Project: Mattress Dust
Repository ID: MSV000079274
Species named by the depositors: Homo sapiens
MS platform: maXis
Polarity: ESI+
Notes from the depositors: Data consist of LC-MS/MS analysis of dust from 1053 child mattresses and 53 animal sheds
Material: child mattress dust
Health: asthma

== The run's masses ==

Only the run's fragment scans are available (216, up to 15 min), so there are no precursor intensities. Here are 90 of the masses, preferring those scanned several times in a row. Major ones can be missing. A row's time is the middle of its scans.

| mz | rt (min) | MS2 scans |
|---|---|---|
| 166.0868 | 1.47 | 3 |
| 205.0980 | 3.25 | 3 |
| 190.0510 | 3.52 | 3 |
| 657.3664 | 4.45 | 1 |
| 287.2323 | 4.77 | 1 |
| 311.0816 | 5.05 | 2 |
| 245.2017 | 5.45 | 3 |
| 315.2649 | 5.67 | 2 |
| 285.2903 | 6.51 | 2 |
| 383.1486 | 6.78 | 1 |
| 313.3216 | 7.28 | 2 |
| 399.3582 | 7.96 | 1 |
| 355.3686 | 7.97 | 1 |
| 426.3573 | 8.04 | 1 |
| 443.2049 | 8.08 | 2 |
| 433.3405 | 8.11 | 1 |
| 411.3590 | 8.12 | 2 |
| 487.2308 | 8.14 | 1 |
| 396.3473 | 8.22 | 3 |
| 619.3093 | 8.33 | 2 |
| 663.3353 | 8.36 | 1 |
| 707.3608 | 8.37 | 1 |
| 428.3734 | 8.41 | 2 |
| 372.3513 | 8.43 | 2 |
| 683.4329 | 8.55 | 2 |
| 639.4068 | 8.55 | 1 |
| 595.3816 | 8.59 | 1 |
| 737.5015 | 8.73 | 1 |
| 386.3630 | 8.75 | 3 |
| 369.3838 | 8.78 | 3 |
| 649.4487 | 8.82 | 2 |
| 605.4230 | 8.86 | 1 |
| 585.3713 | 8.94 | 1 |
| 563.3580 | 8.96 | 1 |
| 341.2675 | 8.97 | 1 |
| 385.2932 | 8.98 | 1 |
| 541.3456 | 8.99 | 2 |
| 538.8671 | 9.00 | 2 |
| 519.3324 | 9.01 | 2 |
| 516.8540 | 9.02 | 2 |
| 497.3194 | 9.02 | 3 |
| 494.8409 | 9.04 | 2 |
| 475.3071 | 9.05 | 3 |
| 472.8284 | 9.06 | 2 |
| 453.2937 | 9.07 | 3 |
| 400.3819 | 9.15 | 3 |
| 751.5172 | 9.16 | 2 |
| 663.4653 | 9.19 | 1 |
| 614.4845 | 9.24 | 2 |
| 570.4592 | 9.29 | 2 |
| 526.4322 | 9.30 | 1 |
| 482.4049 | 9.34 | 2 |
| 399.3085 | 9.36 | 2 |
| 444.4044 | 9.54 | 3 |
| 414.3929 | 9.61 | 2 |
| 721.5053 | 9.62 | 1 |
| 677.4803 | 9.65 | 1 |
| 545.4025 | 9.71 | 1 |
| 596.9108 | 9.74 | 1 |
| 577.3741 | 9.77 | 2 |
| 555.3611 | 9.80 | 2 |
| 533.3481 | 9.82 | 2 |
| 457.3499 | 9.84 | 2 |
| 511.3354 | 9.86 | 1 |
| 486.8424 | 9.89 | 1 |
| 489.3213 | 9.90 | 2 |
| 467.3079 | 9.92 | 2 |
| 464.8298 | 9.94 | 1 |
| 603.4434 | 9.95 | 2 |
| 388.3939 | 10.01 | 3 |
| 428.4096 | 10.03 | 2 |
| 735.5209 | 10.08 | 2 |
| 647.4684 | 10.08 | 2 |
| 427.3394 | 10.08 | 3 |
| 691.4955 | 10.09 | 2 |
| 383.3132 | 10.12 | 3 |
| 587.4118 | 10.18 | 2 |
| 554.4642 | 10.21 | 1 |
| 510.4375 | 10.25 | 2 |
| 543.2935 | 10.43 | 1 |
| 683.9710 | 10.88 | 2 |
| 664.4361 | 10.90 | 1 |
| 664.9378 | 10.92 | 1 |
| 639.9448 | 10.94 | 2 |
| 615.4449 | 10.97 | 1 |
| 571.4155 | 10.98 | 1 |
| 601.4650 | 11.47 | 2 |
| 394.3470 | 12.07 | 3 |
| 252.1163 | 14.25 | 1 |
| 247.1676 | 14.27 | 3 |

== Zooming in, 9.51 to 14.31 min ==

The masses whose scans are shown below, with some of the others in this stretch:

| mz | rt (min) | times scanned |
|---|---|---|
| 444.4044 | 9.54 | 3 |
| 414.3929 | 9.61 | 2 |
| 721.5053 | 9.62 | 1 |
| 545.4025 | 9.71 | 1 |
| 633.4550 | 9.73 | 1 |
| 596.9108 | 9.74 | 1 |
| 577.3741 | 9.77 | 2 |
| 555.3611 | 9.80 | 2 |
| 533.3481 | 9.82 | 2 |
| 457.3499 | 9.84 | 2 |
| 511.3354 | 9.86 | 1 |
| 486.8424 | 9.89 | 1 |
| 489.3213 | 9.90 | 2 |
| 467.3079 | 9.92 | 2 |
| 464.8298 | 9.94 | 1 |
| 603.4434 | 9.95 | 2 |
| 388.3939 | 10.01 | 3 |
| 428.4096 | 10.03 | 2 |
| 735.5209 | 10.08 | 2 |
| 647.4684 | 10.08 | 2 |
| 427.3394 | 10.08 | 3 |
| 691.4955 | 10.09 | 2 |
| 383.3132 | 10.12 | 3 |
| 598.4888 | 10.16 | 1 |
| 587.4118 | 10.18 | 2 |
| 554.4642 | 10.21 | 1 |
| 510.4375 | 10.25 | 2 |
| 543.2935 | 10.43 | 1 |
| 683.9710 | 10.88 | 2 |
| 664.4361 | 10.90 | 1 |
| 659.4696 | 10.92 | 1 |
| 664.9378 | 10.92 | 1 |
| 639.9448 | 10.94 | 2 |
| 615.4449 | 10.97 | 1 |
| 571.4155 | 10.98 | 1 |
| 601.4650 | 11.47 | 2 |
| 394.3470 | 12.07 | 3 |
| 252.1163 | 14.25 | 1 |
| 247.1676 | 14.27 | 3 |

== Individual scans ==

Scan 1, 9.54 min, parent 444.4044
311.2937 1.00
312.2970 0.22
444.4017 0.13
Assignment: Best ion formula, uncertain: C26H54NO4+. (p = 0.68).
Assigned peaks:
  311.2937 C20H39O2+
  444.4017 precursor
Candidates for C26H54NO4 [M]+, with the chance of each:
  CCCCCCCCCCCCCCCCCC(=O)OCC[N+](C)(C)CCOCCO (in silico) 11%
  something else 89%

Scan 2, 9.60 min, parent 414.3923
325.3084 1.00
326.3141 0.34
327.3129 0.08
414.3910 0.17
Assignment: C25H52NO3+; most likely C25H52NO3 as [M]+. No structure assigned. (p = 0.84).
Assigned peaks:
  325.3084 C21H41O2+ loss of C4H11NO
  414.3910 precursor
Candidates for C25H52NO3 [M]+, with the chance of each:
  CCCCCCCCCCCCCCCCCC(=O)OCCC[N+](C)(C)CCO (in silico) 11%
  something else 89%

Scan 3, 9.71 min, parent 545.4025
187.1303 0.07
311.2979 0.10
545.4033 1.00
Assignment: [M+Na]+ of C28H58O8; probably CCCCCCCCCCCCCCOCCOCCOCCOCCOCCOCCOCCO or a near isomer. This scan alone may not settle the call. (p = 0.72).
Assigned peaks:
  311.2979 C20H39O2+
  545.4033 precursor

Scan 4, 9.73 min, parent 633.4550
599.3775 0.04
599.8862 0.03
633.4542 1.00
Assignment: Best ion formula, uncertain: C32H66NaO10+. This ion alone may not settle the call.

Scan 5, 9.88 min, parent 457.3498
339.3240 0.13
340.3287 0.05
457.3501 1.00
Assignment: C24H50NaO6+; most likely C24H50O6 as [M+Na]+. No structure assigned. This ion alone may not settle the call. (p = 0.84).
Assigned peaks:
  339.3240 C22H43O2+
  457.3501 precursor

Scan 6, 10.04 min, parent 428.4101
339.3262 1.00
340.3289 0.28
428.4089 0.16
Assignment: C26H54NO3+; most likely C26H54NO3 as [M]+. No structure assigned. (p = 0.80).
Assigned peaks:
  339.3262 C22H43O2+ loss of C4H11NO
  428.4089 precursor
Candidates for C26H54NO3 [M]+, with the chance of each:
  CCCCCCCCCCCCCCCCCCCC(=O)OCC[N+](C)(C)CCO (in silico) 17%
  something else 83%

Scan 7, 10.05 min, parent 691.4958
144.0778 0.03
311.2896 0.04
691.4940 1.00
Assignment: Best ion formula, uncertain: C35H72NaO11+. This scan alone may not settle the call.

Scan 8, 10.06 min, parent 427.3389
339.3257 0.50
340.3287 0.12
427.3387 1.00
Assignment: Tentatively 2-[2-[2-(2-pentadecoxyethoxy)ethoxy]ethoxy]ethanol, CCCCCCCCCCCCCCCOCCOCCOCCOCCO or a related isomer (C23H48O5, [M+Na]+). (p = 0.64). Class: Organooxygen compounds. This ion alone may not settle the call.
Assigned peaks:
  339.3257 C22H43O2+
  427.3387 precursor

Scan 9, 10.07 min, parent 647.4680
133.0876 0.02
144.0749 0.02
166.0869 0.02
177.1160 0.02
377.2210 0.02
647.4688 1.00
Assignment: Best ion formula, uncertain: C33H68NaO10+. This scan alone may not settle the call.

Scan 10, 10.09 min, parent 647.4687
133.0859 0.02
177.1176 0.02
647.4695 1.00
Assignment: Best ion formula, uncertain: C33H68NaO10+. This ion alone may not settle the call.

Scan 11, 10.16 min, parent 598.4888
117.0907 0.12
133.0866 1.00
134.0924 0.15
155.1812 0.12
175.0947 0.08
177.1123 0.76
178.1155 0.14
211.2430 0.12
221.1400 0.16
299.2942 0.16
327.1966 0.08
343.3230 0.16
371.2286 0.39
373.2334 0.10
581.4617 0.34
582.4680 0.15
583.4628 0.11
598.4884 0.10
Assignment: Tentatively CCCCCCCCCCCCCCCOCCOCCOCCOCCOCCOCCOCCOCCO or a related isomer (C31H64O9, [M+NH4]+). (p = 0.51). Class: Organooxygen compounds.
Assigned peaks:
  117.0907 C6H13O2+
  155.1812 C11H23+
  175.0947 C8H15O4+
  211.2430 C15H31+
  299.2942 C19H39O2+
  371.2286 C16H35O9+
  581.4617 C31H65O9+ loss of NH3
  598.4884 precursor
Candidates for C31H64O9 [M+NH4]+, with the chance of each:
  CCCCCCCCCCCCCCCOCCOCCOCCOCCOCCOCCOCCOCCO 41%
  something else 59%

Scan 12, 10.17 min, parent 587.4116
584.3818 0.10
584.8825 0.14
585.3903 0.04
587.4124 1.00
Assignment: Ion formula C30H60NaO9+; adduct and structure open. This ion alone may not settle the call.

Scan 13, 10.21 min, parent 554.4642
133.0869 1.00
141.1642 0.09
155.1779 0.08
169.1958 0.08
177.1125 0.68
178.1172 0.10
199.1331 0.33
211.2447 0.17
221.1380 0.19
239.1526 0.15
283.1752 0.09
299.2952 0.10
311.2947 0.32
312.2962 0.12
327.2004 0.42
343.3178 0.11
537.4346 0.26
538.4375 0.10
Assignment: Tentatively CCCCCCCCCCCCCCCOCCOCCOCCOCCOCCOCCOCCO or a related isomer (C29H60O8, [M+NH4]+). (p = 0.53). Class: Organooxygen compounds.
Assigned peaks:
  141.1642 C10H21+
  155.1779 C11H23+
  169.1958 C12H25+
  199.1331 C11H19O3+
  283.1752 C12H27O7+
  299.2952 C19H39O2+
  327.2004 C14H31O8+
  537.4346 C29H61O8+ loss of NH3

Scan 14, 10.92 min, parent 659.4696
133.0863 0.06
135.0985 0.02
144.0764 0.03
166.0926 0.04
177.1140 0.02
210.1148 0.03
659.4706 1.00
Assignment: Tentatively CCCCCCCCCCCCCCCCCC(=O)OCCOCCOCCOCCOCCOCCOCCOCCO or a related isomer (C34H68O10, [M+Na]+). This scan alone may not settle the call. (p = 0.63)

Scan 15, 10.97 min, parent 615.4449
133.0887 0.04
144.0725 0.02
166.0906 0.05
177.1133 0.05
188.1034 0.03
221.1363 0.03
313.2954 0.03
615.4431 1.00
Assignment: Best ion formula, uncertain: C32H64NaO9+. This ion alone may not settle the call.

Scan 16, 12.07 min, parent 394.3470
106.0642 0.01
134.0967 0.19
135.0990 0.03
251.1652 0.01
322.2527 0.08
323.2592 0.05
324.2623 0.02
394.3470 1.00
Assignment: Likely DODPA, CC(C)(C)CC(C)(C)c1ccc(Nc2ccc(C(C)(C)CC(C)(C)C)cc2)cc1 (C28H43N, [M+H]+). (p = 0.71). Class: Benzene and substituted derivatives.
Assigned peaks:
  106.0642 C7H8N+
  134.0967 C9H12N+
  322.2527 C23H32N+ loss of C5H12
  394.3470 precursor
Candidates for C28H43N [M+H]+, with the chance of each:
  DODPA, CC(C)(C)CC(C)(C)c1ccc(Nc2ccc(C(C)(C)CC(C)(C)C)cc2)cc1 71%
  CCCCCC(C)(C)c1ccc(Nc2ccc(C(C)(C)CCCCC)cc2)cc1 12%
  CCC(C)(C)C(C)(C)c1ccc(Nc2ccc(C(C)(C)C(C)(C)CC)cc2)cc1 4%
  something else 13%

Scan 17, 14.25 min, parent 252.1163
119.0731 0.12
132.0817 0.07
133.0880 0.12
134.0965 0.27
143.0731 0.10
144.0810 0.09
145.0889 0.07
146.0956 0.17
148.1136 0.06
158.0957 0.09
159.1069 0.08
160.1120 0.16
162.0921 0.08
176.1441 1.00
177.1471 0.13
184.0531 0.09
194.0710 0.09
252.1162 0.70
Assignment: Candidate ion formulas, none certain: C12H18N3OS+ 0.27.

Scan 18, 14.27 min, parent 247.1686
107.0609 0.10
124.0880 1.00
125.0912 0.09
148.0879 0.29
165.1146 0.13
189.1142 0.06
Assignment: Best ion formula, uncertain: C12H19N6+. (p = 0.74).
Assigned peaks:
  107.0609 C6H7N2+
  124.0880 C6H10N3+
  148.0879 C8H10N3+ loss of C4H9N3
  165.1146 C8H13N4+ loss of C4H6N2
  189.1142 C10H13N4+ loss of C2H6N2

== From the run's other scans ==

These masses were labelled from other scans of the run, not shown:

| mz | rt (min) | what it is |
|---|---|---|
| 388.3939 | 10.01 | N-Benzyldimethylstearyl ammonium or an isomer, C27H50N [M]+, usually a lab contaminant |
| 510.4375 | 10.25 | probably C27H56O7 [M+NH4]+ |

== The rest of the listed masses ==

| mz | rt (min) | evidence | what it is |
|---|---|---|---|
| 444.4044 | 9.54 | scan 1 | tentatively C26H54NO4+ |
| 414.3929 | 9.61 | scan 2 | probably C25H52NO3 [M]+ |
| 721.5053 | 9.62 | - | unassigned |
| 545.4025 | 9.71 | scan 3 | likely CCCCCCCCCCCCCCOCCOCCOCCOCCOCCOCCOCCO or an isomer, C28H58O8 [M+Na]+, usually a lab contaminant |
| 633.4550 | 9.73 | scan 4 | tentatively C32H66NaO10+ |
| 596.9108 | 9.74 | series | likely an ethoxylated polymer, one of a series with steps of C2H4O |
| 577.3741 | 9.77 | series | likely an ethoxylated polymer, one of a series with steps of C2H4O |
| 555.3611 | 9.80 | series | likely an ethoxylated polymer, one of a series with steps of C2H4O |
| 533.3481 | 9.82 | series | likely an ethoxylated polymer, one of a series with steps of C2H4O |
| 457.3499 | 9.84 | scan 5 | probably C24H50O6 [M+Na]+ |
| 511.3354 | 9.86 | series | likely an ethoxylated polymer, one of a series with steps of C2H4O |
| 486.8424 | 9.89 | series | likely an ethoxylated polymer, one of a series with steps of C2H4O |
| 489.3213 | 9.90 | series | likely an ethoxylated polymer, one of a series with steps of C2H4O |
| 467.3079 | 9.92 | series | likely an ethoxylated polymer, one of a series with steps of C2H4O |
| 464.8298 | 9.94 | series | likely an ethoxylated polymer, one of a series with steps of C2H4O |
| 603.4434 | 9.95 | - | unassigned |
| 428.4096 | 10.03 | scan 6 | probably C26H54NO3 [M]+ |
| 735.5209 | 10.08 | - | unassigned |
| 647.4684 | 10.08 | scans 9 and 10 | tentatively C33H68NaO10+ |
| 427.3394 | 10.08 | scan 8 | tentatively 2-[2-[2-(2-pentadecoxyethoxy)ethoxy]ethoxy]ethanol or an isomer, C23H48O5 [M+Na]+, usually a lab contaminant |
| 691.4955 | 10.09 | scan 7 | tentatively C35H72NaO11+ |
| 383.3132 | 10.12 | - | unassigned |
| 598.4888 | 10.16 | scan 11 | tentatively CCCCCCCCCCCCCCCOCCOCCOCCOCCOCCOCCOCCOCCO or an isomer, C31H64O9 [M+NH4]+, usually a lab contaminant |
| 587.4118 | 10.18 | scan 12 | probably C30H60NaO9+ |
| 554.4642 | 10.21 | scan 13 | tentatively CCCCCCCCCCCCCCCOCCOCCOCCOCCOCCOCCOCCO or an isomer, C29H60O8 [M+NH4]+, usually a lab contaminant |
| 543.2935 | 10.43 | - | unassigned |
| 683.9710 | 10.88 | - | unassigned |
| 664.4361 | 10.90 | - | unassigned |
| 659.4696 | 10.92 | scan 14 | tentatively CCCCCCCCCCCCCCCCCC(=O)OCCOCCOCCOCCOCCOCCOCCOCCO or an isomer, C34H68O10 [M+Na]+, usually a lab contaminant |
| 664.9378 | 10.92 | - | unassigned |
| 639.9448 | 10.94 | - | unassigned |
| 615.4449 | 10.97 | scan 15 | tentatively C32H64NaO9+ |
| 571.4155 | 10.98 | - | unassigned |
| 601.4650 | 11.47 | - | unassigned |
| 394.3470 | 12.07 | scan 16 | likely DODPA, C28H43N [M+H]+, usually a lab contaminant |
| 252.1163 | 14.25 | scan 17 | unassigned |
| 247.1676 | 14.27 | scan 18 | tentatively C12H19N6+ |